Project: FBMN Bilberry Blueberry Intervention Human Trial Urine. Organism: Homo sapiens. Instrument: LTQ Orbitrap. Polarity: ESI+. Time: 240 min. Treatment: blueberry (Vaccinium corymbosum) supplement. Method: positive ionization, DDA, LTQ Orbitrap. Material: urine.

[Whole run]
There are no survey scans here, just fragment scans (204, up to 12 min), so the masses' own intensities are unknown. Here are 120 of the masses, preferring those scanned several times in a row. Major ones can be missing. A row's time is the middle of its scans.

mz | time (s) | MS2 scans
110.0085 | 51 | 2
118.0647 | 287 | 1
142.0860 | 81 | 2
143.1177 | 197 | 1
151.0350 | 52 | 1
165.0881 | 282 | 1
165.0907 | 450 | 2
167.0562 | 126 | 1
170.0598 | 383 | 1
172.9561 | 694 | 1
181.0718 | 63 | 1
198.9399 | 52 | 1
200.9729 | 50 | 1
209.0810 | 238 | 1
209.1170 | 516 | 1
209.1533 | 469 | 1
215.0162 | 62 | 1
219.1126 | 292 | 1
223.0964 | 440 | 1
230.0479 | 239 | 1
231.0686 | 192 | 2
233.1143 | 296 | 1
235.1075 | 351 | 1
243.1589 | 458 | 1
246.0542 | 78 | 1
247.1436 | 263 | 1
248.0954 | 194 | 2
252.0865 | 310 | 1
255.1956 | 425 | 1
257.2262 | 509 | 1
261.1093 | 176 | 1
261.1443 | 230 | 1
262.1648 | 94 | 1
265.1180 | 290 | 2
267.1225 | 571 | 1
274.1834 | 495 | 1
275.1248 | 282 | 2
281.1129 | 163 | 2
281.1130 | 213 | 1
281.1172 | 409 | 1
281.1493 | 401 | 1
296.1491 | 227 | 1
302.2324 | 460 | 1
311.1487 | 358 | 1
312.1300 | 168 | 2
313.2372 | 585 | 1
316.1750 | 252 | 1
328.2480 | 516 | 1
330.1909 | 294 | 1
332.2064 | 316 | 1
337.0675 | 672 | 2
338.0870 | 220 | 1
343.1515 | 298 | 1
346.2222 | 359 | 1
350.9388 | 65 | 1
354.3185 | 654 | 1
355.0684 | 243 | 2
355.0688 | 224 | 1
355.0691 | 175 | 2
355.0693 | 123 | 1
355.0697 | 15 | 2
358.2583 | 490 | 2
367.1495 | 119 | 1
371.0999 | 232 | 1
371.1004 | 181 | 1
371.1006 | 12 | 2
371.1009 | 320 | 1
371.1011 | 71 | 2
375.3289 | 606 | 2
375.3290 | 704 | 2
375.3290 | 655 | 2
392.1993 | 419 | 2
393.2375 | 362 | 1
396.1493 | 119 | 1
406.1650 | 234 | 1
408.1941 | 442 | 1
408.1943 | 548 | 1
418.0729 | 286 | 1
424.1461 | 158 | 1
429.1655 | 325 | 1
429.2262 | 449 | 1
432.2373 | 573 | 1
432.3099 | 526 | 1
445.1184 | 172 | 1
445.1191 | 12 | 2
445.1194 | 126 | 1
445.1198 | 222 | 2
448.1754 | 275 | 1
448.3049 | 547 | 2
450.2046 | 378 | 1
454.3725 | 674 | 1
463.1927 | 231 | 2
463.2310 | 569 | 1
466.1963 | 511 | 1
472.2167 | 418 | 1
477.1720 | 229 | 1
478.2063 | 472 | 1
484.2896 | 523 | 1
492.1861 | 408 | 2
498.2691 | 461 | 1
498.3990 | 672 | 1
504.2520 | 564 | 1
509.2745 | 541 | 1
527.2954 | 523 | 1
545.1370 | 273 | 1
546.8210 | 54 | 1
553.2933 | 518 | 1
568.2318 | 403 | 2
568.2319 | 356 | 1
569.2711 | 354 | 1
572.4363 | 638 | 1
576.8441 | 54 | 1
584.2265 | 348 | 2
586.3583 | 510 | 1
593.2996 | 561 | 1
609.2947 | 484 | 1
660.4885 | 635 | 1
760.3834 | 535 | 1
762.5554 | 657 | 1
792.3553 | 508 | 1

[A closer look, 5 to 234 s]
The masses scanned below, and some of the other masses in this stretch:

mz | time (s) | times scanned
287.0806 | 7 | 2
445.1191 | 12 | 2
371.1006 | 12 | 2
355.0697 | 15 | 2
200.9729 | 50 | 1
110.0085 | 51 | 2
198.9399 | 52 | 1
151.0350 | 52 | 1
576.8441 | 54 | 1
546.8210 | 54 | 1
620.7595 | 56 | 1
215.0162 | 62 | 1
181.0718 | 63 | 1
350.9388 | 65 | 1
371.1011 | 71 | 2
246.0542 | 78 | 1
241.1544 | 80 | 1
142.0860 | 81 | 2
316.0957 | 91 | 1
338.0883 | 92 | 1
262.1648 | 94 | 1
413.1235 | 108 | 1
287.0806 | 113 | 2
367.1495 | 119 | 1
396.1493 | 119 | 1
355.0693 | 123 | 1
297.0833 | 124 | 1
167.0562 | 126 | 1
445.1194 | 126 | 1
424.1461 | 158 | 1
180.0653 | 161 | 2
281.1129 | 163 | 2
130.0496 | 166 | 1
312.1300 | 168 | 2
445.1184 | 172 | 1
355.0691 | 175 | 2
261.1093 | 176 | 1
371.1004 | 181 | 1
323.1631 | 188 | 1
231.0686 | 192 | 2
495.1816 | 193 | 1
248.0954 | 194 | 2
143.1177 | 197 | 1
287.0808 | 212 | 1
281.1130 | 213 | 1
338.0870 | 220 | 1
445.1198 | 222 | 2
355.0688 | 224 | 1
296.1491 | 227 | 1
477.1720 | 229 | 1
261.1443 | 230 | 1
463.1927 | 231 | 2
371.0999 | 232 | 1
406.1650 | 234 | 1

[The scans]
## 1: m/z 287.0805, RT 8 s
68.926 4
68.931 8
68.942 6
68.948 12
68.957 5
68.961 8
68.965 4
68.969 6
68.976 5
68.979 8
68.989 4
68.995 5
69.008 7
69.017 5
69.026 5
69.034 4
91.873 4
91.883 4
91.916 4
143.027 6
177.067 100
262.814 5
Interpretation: Ion formula probably C9H21O6P2+. This scan alone may not settle the call. Estimated probability 0.72.
Ranked candidates for C9H20O6P2 [M+H]+:
CCC1(COP(C)(=O)OC)COP(C)(=O)OC1 0.24
something else 0.76
Assigned peaks:
69.034 C4H5O+
177.067 C7H14O3P+

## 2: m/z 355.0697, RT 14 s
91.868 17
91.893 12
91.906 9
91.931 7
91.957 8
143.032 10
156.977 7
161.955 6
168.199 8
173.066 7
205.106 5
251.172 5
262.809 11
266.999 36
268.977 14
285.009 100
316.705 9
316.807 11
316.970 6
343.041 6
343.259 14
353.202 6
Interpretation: Reads as siloxane background ion. This scan alone may not settle the call. Estimated probability 0.93.

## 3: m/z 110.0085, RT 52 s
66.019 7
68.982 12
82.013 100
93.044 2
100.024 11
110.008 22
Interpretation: Likely magnesium adduct ion: MgC3H4NO2+. Estimated probability 0.71.

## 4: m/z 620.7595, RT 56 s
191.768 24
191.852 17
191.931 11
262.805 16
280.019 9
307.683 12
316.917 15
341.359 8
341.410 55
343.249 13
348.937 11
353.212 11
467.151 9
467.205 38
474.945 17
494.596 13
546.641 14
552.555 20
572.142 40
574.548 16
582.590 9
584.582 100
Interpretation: Reads as inorganic or metal-containing ion. Estimated probability 0.65.

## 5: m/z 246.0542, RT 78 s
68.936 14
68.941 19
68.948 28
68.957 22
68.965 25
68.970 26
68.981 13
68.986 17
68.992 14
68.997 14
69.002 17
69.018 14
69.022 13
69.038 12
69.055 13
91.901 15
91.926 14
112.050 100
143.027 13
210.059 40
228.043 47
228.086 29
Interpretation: Neutral losses: H2O to 228.043.

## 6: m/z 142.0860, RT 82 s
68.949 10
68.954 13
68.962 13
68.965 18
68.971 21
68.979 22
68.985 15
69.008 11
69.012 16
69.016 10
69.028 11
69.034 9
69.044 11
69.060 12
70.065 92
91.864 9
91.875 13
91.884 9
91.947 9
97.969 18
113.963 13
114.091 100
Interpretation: Ion formula C7H12NO2+; adduct and structure open. Some main peaks are unassigned, so the spectrum may be mixed.

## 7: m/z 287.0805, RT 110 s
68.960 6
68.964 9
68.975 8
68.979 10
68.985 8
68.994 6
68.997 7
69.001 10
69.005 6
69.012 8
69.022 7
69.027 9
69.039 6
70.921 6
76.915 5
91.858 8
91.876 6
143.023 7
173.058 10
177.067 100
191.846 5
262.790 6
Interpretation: C9H21O6P2+; most likely C9H20O6P2 as [M+H]+. No structure assigned. Estimated probability 0.74.
Ranked candidates for C9H20O6P2 [M+H]+:
CCC1(COP(C)(=O)OC)COP(C)(=O)OC1 0.38
something else 0.62
Assigned peaks:
68.997 C3HO2+
177.067 C7H14O3P+

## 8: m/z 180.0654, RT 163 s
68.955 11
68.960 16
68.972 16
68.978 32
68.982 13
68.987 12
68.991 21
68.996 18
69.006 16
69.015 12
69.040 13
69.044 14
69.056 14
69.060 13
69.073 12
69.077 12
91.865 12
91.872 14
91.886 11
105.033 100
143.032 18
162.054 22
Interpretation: Tentatively Hippuric acid, O=C(O)CNC(=O)c1ccccc1 or a related isomer (C9H9NO3, [M+H]+). Some main peaks are unassigned, so the spectrum may be mixed.

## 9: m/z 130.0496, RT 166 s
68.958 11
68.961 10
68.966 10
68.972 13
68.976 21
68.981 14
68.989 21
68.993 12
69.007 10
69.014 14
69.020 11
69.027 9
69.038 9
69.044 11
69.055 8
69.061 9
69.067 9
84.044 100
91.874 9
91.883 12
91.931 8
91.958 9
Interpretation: Ion formula C5H8NO3+; adduct and structure open. May be an in-source fragment. Some main peaks are unassigned, so the spectrum may be mixed.

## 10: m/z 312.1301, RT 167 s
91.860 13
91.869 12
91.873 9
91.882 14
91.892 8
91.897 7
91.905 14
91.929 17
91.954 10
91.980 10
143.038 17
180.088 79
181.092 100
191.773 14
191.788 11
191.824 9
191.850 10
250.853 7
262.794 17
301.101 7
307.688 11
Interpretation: Ion formula C12H18N5O5+; adduct and structure open.

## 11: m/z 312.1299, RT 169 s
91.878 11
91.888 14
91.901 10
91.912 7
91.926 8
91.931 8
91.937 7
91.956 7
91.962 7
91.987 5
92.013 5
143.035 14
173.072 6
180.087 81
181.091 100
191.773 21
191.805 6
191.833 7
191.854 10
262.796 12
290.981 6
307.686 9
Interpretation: Ion formula C12H18N5O5+; adduct and structure open. Some main peaks are unassigned, so the spectrum may be mixed.

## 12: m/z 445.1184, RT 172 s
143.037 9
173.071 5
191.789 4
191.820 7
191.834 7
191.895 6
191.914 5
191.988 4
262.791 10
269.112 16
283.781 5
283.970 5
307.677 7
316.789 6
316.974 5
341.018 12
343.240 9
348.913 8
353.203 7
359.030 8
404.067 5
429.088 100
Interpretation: Reads as siloxane background ion. This scan alone may not settle the call. Estimated probability 0.93.

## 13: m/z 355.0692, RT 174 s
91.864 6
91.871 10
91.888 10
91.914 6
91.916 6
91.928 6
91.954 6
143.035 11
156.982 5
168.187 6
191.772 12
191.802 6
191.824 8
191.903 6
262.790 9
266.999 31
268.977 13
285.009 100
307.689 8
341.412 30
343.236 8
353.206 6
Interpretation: Reads as inorganic or metal-containing ion. Estimated probability 0.65.

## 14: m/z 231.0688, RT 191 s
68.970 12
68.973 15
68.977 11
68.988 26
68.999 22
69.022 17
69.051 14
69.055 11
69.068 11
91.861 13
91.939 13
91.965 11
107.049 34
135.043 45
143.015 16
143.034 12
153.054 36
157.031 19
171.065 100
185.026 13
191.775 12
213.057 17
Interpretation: Ion formula probably C10H15O4S+. The call may need more than this one scan. Estimated probability 0.56.
Assigned peaks:
107.049 C7H7O+
135.043 C8H7O2+
153.054 C8H9O3+
157.031 C7H9O2S+
171.065 C8H11O4+
185.026 C8H9O3S+
213.057 C10H13O3S+

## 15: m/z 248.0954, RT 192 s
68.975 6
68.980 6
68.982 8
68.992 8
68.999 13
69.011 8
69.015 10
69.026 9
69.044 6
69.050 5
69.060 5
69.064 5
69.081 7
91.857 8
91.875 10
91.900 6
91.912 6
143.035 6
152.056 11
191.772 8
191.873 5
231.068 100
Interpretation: Neutral losses: NH3 to 231.068.

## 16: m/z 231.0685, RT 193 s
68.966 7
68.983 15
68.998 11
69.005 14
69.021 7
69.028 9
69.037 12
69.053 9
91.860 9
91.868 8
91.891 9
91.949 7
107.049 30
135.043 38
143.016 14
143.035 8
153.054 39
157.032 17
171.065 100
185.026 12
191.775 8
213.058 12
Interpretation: Ion formula probably C10H15O4S+. The call may need more than this one scan. Estimated probability 0.71.
Assigned peaks:
107.049 C7H7O+
135.043 C8H7O2+
153.054 C8H9O3+
157.032 C7H9O2S+
171.065 C8H11O4+
185.026 C8H9O3S+
213.058 C10H13O3S+

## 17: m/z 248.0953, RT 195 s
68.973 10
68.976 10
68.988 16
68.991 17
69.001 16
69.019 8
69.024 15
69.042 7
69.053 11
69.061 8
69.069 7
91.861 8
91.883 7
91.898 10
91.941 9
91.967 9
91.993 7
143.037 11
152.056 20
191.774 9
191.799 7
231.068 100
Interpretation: Neutral losses: NH3 to 231.068.

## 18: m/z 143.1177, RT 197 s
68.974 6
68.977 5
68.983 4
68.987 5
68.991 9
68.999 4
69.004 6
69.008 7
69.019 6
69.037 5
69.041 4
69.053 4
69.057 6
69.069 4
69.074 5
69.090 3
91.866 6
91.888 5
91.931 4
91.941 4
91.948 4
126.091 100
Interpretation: C7H15N2O+; most likely C7H14N2O as [M+H]+. No structure assigned. Estimated probability 0.71.
Assigned peaks:
69.069 C5H9+
126.091 C7H12NO+

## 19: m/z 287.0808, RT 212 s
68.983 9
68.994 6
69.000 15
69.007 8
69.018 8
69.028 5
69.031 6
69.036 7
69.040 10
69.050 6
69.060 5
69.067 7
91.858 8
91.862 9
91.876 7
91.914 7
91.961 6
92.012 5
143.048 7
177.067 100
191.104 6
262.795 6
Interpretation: Ion formula probably C9H21O6P2+. Estimated probability 0.57.
Ranked candidates for C9H20O6P2 [M+H]+:
CCC1(COP(C)(=O)OC)COP(C)(=O)OC1 0.38
something else 0.62
Assigned peaks:
177.067 C7H14O3P+

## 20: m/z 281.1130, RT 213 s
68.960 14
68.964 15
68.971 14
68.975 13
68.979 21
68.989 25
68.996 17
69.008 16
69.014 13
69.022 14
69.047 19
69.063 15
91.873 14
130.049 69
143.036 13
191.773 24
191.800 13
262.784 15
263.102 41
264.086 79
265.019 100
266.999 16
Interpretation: Ion formula probably C13H17N2O5+. This scan alone may not settle the call. Some main peaks are unassigned, so the spectrum may be mixed.

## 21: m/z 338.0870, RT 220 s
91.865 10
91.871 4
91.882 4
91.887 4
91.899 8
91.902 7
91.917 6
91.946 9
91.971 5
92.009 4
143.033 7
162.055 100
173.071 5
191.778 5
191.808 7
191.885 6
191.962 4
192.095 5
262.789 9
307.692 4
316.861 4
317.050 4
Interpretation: Ion formula probably C15H16NO8+. This scan alone may not settle the call. Estimated probability 0.78.
Assigned peaks:
162.055 C9H8NO2+

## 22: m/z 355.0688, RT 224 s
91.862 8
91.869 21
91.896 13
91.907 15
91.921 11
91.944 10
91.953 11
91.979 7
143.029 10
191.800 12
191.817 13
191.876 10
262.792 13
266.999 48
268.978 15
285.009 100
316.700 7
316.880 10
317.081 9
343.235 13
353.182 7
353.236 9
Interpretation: Reads as siloxane background ion. This scan alone may not settle the call. Estimated probability 0.92.

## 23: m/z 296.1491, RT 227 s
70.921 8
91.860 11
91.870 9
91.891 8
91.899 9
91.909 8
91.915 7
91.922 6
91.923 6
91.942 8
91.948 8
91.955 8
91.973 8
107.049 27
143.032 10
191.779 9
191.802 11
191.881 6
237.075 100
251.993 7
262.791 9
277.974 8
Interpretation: Ion formula probably C15H22NO5+. Estimated probability 0.81.
Assigned peaks:
107.049 C7H7O+
237.075 C12H13O5+

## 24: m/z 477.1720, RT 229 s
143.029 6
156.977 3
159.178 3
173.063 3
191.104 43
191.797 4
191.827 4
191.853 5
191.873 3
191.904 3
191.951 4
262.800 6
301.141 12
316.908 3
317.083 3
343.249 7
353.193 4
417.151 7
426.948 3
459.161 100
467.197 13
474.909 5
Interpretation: Neutral losses: H2O to 459.161, C6H8O6 to 301.141. Tentative formulas, best first: C22H30NaO10+, score 0.34.

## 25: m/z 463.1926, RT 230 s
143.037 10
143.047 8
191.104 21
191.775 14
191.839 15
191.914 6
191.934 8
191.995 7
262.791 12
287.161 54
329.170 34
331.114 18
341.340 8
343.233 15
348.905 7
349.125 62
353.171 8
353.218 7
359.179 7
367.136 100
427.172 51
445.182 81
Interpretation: Neutral losses: H2O to 445.182, 2 H2O to 427.172, C6H8O6 to 287.161.

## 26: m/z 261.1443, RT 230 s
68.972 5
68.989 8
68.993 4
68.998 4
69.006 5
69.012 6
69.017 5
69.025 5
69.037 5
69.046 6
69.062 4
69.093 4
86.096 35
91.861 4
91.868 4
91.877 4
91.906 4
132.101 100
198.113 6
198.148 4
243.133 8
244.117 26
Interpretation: Likely gamma-Glutamylleucine, CC(C)CC(NC(=O)CCC(N)C(=O)O)C(=O)O or a close isomer (C11H20N2O5, [M+H]+). Estimated probability 0.74. Likely class: Carboxylic acids and derivatives.
Ranked candidates for C11H20N2O5 [M+H]+:
gamma-Glutamylleucine, CC(C)CC(NC(=O)CCC(N)C(=O)O)C(=O)O 0.43
gamma-Glu-Ile, CCC(C)C(NC(=O)CCC(N)C(=O)O)C(=O)O 0.17
something else 0.40
Assigned peaks:
69.046 C3H5N2+
86.096 C5H12N+
132.101 C6H14NO2+
198.113 C10H16NO3+
243.133 C11H19N2O4+
244.117 C11H18NO5+

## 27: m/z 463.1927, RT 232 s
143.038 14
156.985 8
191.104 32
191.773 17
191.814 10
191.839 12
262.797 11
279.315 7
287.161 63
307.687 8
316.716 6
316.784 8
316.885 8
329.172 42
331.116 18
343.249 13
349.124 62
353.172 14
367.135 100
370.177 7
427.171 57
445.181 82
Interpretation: Neutral losses: H2O to 445.181, 2 H2O to 427.171, C6H8O6 to 287.161.

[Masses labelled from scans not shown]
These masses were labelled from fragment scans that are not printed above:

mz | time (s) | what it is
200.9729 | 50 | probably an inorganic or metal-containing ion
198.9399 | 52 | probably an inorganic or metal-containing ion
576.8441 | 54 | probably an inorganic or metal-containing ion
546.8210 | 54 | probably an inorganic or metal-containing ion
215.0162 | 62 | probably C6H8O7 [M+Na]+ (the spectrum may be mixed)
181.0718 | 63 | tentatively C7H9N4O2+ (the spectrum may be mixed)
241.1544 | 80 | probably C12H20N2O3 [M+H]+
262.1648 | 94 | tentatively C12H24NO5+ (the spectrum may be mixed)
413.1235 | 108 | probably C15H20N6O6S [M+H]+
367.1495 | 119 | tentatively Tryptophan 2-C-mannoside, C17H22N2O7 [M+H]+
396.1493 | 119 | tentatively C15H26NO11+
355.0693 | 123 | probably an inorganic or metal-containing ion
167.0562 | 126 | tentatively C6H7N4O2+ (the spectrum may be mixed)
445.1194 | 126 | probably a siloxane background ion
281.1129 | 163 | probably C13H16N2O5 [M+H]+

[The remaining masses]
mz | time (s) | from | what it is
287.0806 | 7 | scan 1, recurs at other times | tentatively C9H21O6P2+ (perhaps background, or a peak's tail)
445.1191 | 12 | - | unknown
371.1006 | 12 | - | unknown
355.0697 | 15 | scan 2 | probably a siloxane background ion
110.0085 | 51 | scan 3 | probably a magnesium adduct ion
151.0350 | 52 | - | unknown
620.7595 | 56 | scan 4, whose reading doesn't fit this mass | unknown
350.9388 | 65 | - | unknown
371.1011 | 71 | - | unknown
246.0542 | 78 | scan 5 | unknown
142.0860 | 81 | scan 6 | probably C7H12NO2+ (the spectrum may be mixed)
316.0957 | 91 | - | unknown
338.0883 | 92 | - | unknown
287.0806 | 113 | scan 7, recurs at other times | probably C9H20O6P2 [M+H]+ (perhaps background, or a peak's tail)
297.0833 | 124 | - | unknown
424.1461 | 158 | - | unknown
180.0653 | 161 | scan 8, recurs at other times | tentatively Hippuric acid or an isomer, C9H9NO3 [M+H]+ (the spectrum may be mixed) (perhaps background, or a peak's tail)
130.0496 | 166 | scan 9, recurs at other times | probably C5H8NO3+ (the spectrum may be mixed) (perhaps background, or a peak's tail)
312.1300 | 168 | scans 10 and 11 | probably C12H18N5O5+
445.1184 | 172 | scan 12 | probably a siloxane background ion
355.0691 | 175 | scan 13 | probably an inorganic or metal-containing ion
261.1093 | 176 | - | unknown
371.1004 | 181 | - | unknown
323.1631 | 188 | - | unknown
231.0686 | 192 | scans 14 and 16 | tentatively C10H15O4S+
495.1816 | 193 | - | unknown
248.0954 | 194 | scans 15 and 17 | unknown
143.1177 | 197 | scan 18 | probably C7H14N2O [M+H]+
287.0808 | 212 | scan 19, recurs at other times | tentatively C9H21O6P2+ (perhaps background, or a peak's tail)
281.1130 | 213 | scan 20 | tentatively C13H17N2O5+ (the spectrum may be mixed)
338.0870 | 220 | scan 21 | tentatively C15H16NO8+
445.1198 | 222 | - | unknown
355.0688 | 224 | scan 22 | probably a siloxane background ion
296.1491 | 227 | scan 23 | tentatively C15H22NO5+
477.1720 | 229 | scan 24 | unknown
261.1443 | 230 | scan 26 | likely gamma-Glutamylleucine or an isomer, C11H20N2O5 [M+H]+
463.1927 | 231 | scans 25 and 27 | unknown
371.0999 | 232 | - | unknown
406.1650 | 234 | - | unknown